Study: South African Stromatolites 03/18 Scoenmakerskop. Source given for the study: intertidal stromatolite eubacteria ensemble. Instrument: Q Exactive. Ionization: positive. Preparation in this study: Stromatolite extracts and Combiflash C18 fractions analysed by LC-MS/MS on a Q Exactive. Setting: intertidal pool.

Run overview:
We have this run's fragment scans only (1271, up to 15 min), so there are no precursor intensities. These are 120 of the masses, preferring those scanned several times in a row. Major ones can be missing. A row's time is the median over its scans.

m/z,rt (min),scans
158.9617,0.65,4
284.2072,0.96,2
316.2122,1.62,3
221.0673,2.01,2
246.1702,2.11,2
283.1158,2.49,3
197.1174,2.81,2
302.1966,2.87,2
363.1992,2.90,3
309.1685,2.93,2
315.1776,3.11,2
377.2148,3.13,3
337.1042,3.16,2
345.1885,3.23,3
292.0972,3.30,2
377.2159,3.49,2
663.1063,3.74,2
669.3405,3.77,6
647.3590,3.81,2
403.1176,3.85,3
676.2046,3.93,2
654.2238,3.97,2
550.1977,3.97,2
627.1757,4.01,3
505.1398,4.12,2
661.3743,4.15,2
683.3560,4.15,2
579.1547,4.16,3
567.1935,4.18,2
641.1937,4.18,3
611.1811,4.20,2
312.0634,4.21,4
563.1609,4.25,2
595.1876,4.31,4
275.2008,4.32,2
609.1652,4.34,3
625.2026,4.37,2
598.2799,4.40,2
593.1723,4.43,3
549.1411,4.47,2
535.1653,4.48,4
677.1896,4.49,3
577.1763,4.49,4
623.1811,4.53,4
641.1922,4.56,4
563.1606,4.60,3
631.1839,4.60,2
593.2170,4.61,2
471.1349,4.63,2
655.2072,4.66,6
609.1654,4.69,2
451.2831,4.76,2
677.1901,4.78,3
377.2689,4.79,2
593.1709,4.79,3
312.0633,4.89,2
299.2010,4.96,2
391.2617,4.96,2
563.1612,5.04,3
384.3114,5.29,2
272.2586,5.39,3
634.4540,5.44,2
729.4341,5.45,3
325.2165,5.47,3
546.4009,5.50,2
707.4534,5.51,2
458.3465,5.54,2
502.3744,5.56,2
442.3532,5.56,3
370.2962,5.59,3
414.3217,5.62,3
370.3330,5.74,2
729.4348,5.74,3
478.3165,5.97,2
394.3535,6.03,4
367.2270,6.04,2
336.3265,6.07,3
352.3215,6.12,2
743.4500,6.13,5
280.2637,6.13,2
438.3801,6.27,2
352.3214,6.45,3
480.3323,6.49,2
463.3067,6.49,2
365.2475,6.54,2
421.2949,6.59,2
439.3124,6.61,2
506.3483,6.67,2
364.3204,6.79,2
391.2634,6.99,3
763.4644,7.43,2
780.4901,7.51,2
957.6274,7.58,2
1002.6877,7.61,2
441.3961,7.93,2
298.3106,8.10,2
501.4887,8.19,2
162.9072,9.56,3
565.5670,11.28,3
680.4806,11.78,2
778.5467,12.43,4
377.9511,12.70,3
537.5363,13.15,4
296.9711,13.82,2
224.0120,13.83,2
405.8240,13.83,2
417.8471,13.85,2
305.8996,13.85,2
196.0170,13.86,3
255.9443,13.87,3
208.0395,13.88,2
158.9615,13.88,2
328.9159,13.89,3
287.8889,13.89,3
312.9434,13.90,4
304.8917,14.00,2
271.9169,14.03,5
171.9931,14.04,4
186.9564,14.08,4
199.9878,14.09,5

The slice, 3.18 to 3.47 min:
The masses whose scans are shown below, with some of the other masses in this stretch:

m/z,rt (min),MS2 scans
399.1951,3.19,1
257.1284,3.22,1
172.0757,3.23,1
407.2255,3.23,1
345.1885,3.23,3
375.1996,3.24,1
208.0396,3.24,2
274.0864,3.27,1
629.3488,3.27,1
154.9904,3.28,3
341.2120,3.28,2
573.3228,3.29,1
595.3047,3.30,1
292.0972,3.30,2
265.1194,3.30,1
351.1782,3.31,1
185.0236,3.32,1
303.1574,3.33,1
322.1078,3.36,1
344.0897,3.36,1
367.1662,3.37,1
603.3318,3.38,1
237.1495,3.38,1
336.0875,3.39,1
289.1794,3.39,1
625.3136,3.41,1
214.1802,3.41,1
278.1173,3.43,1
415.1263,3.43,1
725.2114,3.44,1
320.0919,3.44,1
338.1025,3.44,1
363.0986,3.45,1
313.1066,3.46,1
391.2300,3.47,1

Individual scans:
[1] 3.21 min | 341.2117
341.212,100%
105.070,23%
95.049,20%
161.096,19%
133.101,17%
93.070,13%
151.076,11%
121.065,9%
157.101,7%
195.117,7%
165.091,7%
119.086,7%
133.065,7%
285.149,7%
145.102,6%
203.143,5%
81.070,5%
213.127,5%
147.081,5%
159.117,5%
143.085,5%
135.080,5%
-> Composition C22H29O3+; not identified further.
Annotated peaks: 341.212: C22H29O3+ (precursor); 285.149: C18H21O3+ (C4H8 lost); 213.127: C15H17O+ (C7H12O2 lost); 203.143: C14H19O+ (C8H10O2 lost); 195.117: C15H15+ (C7H14O3 lost); 165.091: C10H13O2+ (C12H16O lost); 161.096: C11H13O+ (C11H16O2 lost); 159.117: C12H15+ (C10H14O3 lost); 157.101: C12H13+ (C10H16O3 lost); 151.076: C9H11O2+ (C13H18O lost); 147.081: C10H11O+ (C12H18O2 lost); 145.102: C11H13+ (C11H16O3 lost); 143.085: C11H11+ (C11H18O3 lost); 135.080: C9H11O+; 133.101: C10H13+; 133.065: C9H9O+; 121.065: C8H9O+; 119.086: C9H11+; 105.070: C8H9+; 95.049: C6H7O+; 93.070: C7H9+; 81.070: C6H9+

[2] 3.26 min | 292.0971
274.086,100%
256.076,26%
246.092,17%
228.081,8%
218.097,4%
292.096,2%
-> C18H14NO3+; most likely C18H13NO3 as [M+H]+. No structure assigned.
Annotated peaks: 292.096: C18H14NO3+ (precursor); 274.086: C18H12NO2+ (H2O lost); 256.076: C18H10NO+ (2 H2O lost); 246.092: C17H12NO+ (CH2O2 lost); 228.081: C17H10N+ (CH2O2 + H2O lost)

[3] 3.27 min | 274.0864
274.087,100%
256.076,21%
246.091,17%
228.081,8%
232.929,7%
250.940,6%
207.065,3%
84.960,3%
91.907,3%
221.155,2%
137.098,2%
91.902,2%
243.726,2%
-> Elutes with scan 2, and together they fit one molecule, C18H13NO3, as [M+H]+ there and [M+H-H2O]+ here. Going by this scan only: [M+H]+ of C18H11NO2; best candidate, uncertain: Quinoline Yellow SS, O=C1c2ccccc2C(=O)C1c1ccc2ccccc2n1.
Possible structures for C18H11NO2 [M+H]+ (probability): Quinoline Yellow SS, O=C1c2ccccc2C(=O)C1c1ccc2ccccc2n1 (0.59); something else (0.41)
Annotated peaks: 274.087: C18H12NO2+ (precursor); 256.076: C18H10NO+ (H2O lost); 246.091: C17H12NO+ (CO lost); 228.081: C17H10N+ (CH2O2 lost)

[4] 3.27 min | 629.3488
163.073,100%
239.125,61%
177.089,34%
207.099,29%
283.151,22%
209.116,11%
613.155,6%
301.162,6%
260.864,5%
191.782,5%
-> Formula candidates: C30H54NaO12+, score 0.21. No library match.

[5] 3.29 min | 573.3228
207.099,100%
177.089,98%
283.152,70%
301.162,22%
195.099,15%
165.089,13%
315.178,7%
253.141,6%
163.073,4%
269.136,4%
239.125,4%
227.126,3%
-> Formula candidates: C27H50NaO11+, score 0.27; C31H50NaO6S+, score 0.16. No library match.

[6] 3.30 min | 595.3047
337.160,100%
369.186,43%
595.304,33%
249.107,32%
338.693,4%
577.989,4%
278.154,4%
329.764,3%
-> Formula candidates: C30H47N2O8S+, score 0.15. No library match.

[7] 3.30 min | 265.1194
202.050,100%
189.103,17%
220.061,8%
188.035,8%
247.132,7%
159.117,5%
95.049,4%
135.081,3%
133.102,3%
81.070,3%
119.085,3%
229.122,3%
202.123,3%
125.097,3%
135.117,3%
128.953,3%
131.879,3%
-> Formula candidates: C13H17N2O4+, score 0.34. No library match.

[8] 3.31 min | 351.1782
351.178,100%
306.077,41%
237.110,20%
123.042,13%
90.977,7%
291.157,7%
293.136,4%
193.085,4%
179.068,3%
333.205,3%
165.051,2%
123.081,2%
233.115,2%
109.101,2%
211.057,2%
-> C17H28NaO6+; most likely C17H28O6 as [M+Na]+. No structure assigned.
Annotated peaks: 351.178: C17H28NaO6+ (precursor); 293.136: C14H22NaO5+ (C3H6O lost); 291.157: C15H24NaO4+ (C2H4O2 lost); 237.110: C11H18NaO4+ (C6H10O2 lost); 233.115: C12H18NaO3+ (C5H10O3 lost); 193.085: C9H14NaO3+ (C8H14O3 lost); 179.068: C8H12NaO3+ (C9H16O3 lost); 123.081: C8H11O+; 123.042: C5H8NaO2+; 109.101: C8H13+

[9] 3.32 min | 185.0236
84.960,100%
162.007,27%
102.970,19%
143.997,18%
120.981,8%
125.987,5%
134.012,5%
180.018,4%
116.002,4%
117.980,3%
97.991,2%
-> Probably not a sample metabolite as such: calcium adduct ion, CaC5H9N2O3+.

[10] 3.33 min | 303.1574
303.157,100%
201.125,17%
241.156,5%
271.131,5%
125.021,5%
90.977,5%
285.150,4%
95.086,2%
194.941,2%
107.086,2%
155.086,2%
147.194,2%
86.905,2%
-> Composition C16H24NaO4+; not identified further.
Annotated peaks: 303.157: C16H24NaO4+ (precursor); 271.131: C15H20NaO3+ (CH4O lost); 241.156: C15H22NaO+ (CH2O3 lost); 201.125: C12H18NaO+ (C4H6O3 lost); 155.086: C12H11+; 125.021: C4H6NaO3+ (C12H18O lost); 107.086: C8H11+ (C8H13NaO4 lost); 95.086: C7H11+

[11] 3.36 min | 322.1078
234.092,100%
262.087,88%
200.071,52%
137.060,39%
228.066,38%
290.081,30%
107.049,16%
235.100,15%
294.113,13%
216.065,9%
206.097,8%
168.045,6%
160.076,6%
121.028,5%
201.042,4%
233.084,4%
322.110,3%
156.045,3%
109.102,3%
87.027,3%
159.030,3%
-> Composition C19H16NO4+; not identified further.
Annotated peaks: 322.110: C19H16NO4+ (precursor); 294.113: C18H16NO3+ (CO lost); 290.081: C18H12NO3+ (CH4O lost); 262.087: C17H12NO2+ (C2H4O2 lost); 235.100: C16H13NO+•; 234.092: C16H12NO+ (C3H4O3 lost); 228.066: C13H10NO3+ (C6H6O lost); 216.065: C12H10NO3+ (C7H6O lost); 206.097: C15H12N+ (C4H4O4 lost); 200.071: C12H10NO2+ (C7H6O2 lost); 168.045: C11H6NO+ (C8H10O3 lost); 160.076: C10H10NO+ (C9H6O3 lost); 137.060: C8H9O2+ (C11H7NO2 lost); 121.028: C7H5O2+; 107.049: C7H7O+

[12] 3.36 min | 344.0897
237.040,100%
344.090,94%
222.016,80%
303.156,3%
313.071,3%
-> Composition C19H15NNaO4+; not identified further. This ion alone may not settle the call.
Annotated peaks: 344.090: C19H15NNaO4+ (precursor); 237.040: C12H8NNaO3+•

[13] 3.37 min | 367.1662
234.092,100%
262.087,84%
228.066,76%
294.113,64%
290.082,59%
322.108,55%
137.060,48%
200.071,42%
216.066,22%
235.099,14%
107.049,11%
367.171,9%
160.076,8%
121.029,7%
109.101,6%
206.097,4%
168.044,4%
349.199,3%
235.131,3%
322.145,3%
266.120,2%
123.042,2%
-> Neutral losses: C2H7N to 322.108. Formula candidates: C21H23N2O4+, score 0.52. Top candidate: [M+H]+ of C21H22N2O4. If C21H23N2O4+: peaks explained: 322.108 C19H16NO4+, 294.113 C18H16NO3+, 290.082 C18H12NO3+, 262.087 C17H12NO2+, 234.092 C16H12NO+, 228.066 C13H10NO3+, 216.066 C12H10NO3+, 206.097 C15H12N+, 200.071 C12H10NO2+, 168.044 C11H6NO+, 160.076 C10H10NO+, 137.060 C8H9O2+, 121.029 C7H5O2+, 109.101 C8H13+, 107.049 C7H7O+. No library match.

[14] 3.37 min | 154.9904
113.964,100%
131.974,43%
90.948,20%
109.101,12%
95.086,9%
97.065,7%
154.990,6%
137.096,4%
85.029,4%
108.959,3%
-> Probably not a sample metabolite as such: iron adduct ion, FeC4H7N2O+.

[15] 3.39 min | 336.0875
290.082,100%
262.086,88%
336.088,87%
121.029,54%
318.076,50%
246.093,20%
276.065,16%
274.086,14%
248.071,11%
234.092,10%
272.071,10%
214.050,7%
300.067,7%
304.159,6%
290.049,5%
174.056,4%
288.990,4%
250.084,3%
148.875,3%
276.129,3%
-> C19H14NO5+; most likely C19H13NO5 as [M+H]+. No structure assigned.
Annotated peaks: 336.088: C19H14NO5+ (precursor); 318.076: C19H12NO4+ (H2O lost); 300.067: C19H10NO3+ (2 H2O lost); 290.082: C18H12NO3+ (CH2O2 lost); 276.065: C17H10NO3+ (C2H4O2 lost); 274.086: C18H12NO2+ (CH2O3 lost); 272.071: C18H10NO2+ (CH2O2 + H2O lost); 262.086: C17H12NO2+ (C2H2O3 lost); 248.071: C16H10NO2+ (C3H4O3 lost); 234.092: C16H12NO+ (C3H2O4 lost); 214.050: C12H8NO3+ (C7H6O2 lost); 174.056: C10H8NO2+ (C9H6O3 lost); 121.029: C7H5O2+

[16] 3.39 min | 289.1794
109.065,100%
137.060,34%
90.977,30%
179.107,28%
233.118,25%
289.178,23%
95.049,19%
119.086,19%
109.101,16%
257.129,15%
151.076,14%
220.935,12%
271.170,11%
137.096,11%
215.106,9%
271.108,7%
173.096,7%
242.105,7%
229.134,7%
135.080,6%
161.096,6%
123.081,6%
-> Composition C18H25O3+; not identified further.
Annotated peaks: 289.178: C18H25O3+ (precursor); 271.170: C18H23O2+ (H2O lost); 233.118: C14H17O3+ (C4H8 lost); 215.106: C14H15O2+ (C4H10O lost); 179.107: C11H15O2+ (C7H10O lost); 173.096: C12H13O+ (C6H12O2 lost); 161.096: C11H13O+ (C7H12O2 lost); 151.076: C9H11O2+ (C9H14O lost); 137.096: C9H13O+ (C9H12O2 lost); 137.060: C8H9O2+ (C10H16O lost); 135.080: C9H11O+ (C9H14O2 lost); 123.081: C8H11O+ (C10H14O2 lost); 119.086: C9H11+ (C9H14O3 lost); 109.101: C8H13+ (C10H12O3 lost); 109.065: C7H9O+ (C11H16O2 lost); 95.049: C6H7O+ (C12H18O2 lost)

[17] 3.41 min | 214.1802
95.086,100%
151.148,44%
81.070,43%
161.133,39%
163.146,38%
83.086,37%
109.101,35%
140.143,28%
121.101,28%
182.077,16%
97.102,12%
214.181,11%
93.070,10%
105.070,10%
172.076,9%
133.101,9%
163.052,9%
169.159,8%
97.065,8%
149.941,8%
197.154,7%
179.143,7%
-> Composition C12H24NO2+; not identified further.
Annotated peaks: 214.181: C12H24NO2+ (precursor); 197.154: C12H21O2+ (NH3 lost); 179.143: C12H19O+ (H2O + NH3 lost); 169.159: C11H21O+ (CH3NO lost); 161.133: C12H17+ (2 H2O + NH3 lost); 151.148: C11H19+ (CH5NO2 lost); 140.143: C9H18N+ (C3H6O2 lost); 133.101: C10H13+; 121.101: C9H13+; 109.101: C8H13+ (C4H11NO2 lost); 105.070: C8H9+; 97.102: C7H13+ (C5H11NO2 lost); 97.065: C6H9O+ (C6H15NO lost); 95.086: C7H11+ (C5H13NO2 lost); 93.070: C7H9+; 83.086: C6H11+ (C6H13NO2 lost); 81.070: C6H9+ (C6H15NO2 lost)

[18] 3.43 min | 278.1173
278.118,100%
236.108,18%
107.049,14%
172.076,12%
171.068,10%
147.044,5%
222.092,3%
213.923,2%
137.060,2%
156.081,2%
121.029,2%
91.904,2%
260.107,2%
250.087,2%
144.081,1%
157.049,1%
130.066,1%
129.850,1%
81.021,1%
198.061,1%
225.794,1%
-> Composition C18H16NO2+; not identified further.
Annotated peaks: 278.118: C18H16NO2+ (precursor); 260.107: C18H14NO+ (H2O lost); 250.087: C16H12NO2+ (C2H4 lost); 236.108: C16H14NO+ (C2H2O lost); 222.092: C15H12NO+ (C3H4O lost); 172.076: C11H10NO+ (C7H6O lost); 171.068: C11H9NO+•; 156.081: C11H10N+ (C7H6O2 lost); 147.044: C9H7O2+ (C9H9N lost); 144.081: C10H10N+ (C8H6O2 lost); 137.060: C8H9O2+ (C10H7N lost); 130.066: C9H8N+ (C9H8O2 lost); 121.029: C7H5O2+ (C11H11N lost); 107.049: C7H7O+ (C11H9NO lost)

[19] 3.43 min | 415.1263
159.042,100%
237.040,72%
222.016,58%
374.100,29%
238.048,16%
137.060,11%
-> Formula candidates: C22H20N2NaO5+, score 0.09. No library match.

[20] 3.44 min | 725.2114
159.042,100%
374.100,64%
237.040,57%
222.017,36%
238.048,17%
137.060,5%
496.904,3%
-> Low-mass fragments fit 137.060 C8H9O2+. Formula candidates: C27H42NaO21+, score 0.20. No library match.

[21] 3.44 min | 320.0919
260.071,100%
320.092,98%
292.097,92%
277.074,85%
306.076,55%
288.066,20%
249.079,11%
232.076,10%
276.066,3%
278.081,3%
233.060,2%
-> Composition C19H14NO4+; not identified further.
Annotated peaks: 320.092: C19H14NO4+ (precursor); 306.076: C18H12NO4+ (CH2 lost); 292.097: C18H14NO3+ (CO lost); 288.066: C18H10NO3+ (CH4O lost); 277.074: C17H11NO3+•; 260.071: C17H10NO2+ (C2H4O2 lost); 249.079: C16H11NO2+•; 232.076: C16H10NO+ (C3H4O3 lost)

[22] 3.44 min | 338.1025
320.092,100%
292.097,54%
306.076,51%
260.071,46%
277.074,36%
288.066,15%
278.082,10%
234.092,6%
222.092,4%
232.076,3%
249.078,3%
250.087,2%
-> C19H16NO5+; most likely C19H15NO5 as [M+H]+. No structure assigned.
Possible structures for C19H15NO5 [M+H]+ (probability): COC(=O)C(=Cc1ccc(O)cc1)c1[nH]c2ccccc2c1C(=O)O (0.10); something else (0.90)
Annotated peaks: 320.092: C19H14NO4+ (H2O lost); 306.076: C18H12NO4+ (CH4O lost); 292.097: C18H14NO3+ (CH2O2 lost); 288.066: C18H10NO3+; 278.082: C17H12NO3+ (C2H4O2 lost); 277.074: C17H11NO3+•; 260.071: C17H10NO2+ (C2H6O3 lost); 234.092: C16H12NO+ (C3H4O4 lost); 222.092: C15H12NO+ (C4H4O4 lost)

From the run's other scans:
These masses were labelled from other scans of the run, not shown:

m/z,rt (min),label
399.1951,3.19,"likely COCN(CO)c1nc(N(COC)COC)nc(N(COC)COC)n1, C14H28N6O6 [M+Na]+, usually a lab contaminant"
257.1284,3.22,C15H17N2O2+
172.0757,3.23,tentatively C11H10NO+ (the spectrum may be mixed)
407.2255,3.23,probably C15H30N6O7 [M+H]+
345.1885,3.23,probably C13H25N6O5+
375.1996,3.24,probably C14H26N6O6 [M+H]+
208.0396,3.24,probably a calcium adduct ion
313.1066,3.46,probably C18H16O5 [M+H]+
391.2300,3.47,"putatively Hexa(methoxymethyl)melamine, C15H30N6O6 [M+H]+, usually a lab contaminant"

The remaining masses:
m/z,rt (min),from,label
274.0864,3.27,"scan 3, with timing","tentatively Quinoline Yellow SS, C18H11NO2 [M+H]+, though it may just be [M+H-H2O]+ of the molecule that gives 292.0972 (C18H13NO3)"
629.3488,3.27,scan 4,not assigned
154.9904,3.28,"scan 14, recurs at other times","probably an iron adduct ion (perhaps background, or a peak's tail)"
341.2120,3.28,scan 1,C22H29O3+
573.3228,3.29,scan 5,not assigned
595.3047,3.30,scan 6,not assigned
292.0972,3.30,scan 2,probably C18H13NO3 [M+H]+
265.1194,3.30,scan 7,not assigned
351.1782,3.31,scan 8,probably C17H28O6 [M+Na]+
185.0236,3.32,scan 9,probably a calcium adduct ion
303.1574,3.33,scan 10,C16H24NaO4+
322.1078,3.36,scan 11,C19H16NO4+
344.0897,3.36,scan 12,probably C19H15NNaO4+
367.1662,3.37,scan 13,not assigned
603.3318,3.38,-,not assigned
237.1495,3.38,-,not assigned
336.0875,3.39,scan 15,probably C19H13NO5 [M+H]+
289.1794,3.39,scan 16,C18H25O3+
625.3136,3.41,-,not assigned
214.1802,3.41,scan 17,C12H24NO2+
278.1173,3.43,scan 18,C18H16NO2+
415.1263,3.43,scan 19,not assigned
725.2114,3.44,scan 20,not assigned
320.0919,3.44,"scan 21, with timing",probably [M+H-H2O]+ of the molecule that gives 338.1025 (C19H15NO5)
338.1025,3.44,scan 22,probably C19H15NO5 [M+H]+
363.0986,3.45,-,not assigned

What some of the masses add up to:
- At 3.44 min, 2 masses probably come from one molecule, C19H15NO5: 338.1025 [M+H]+ and 320.0919 [M+H-H2O]+.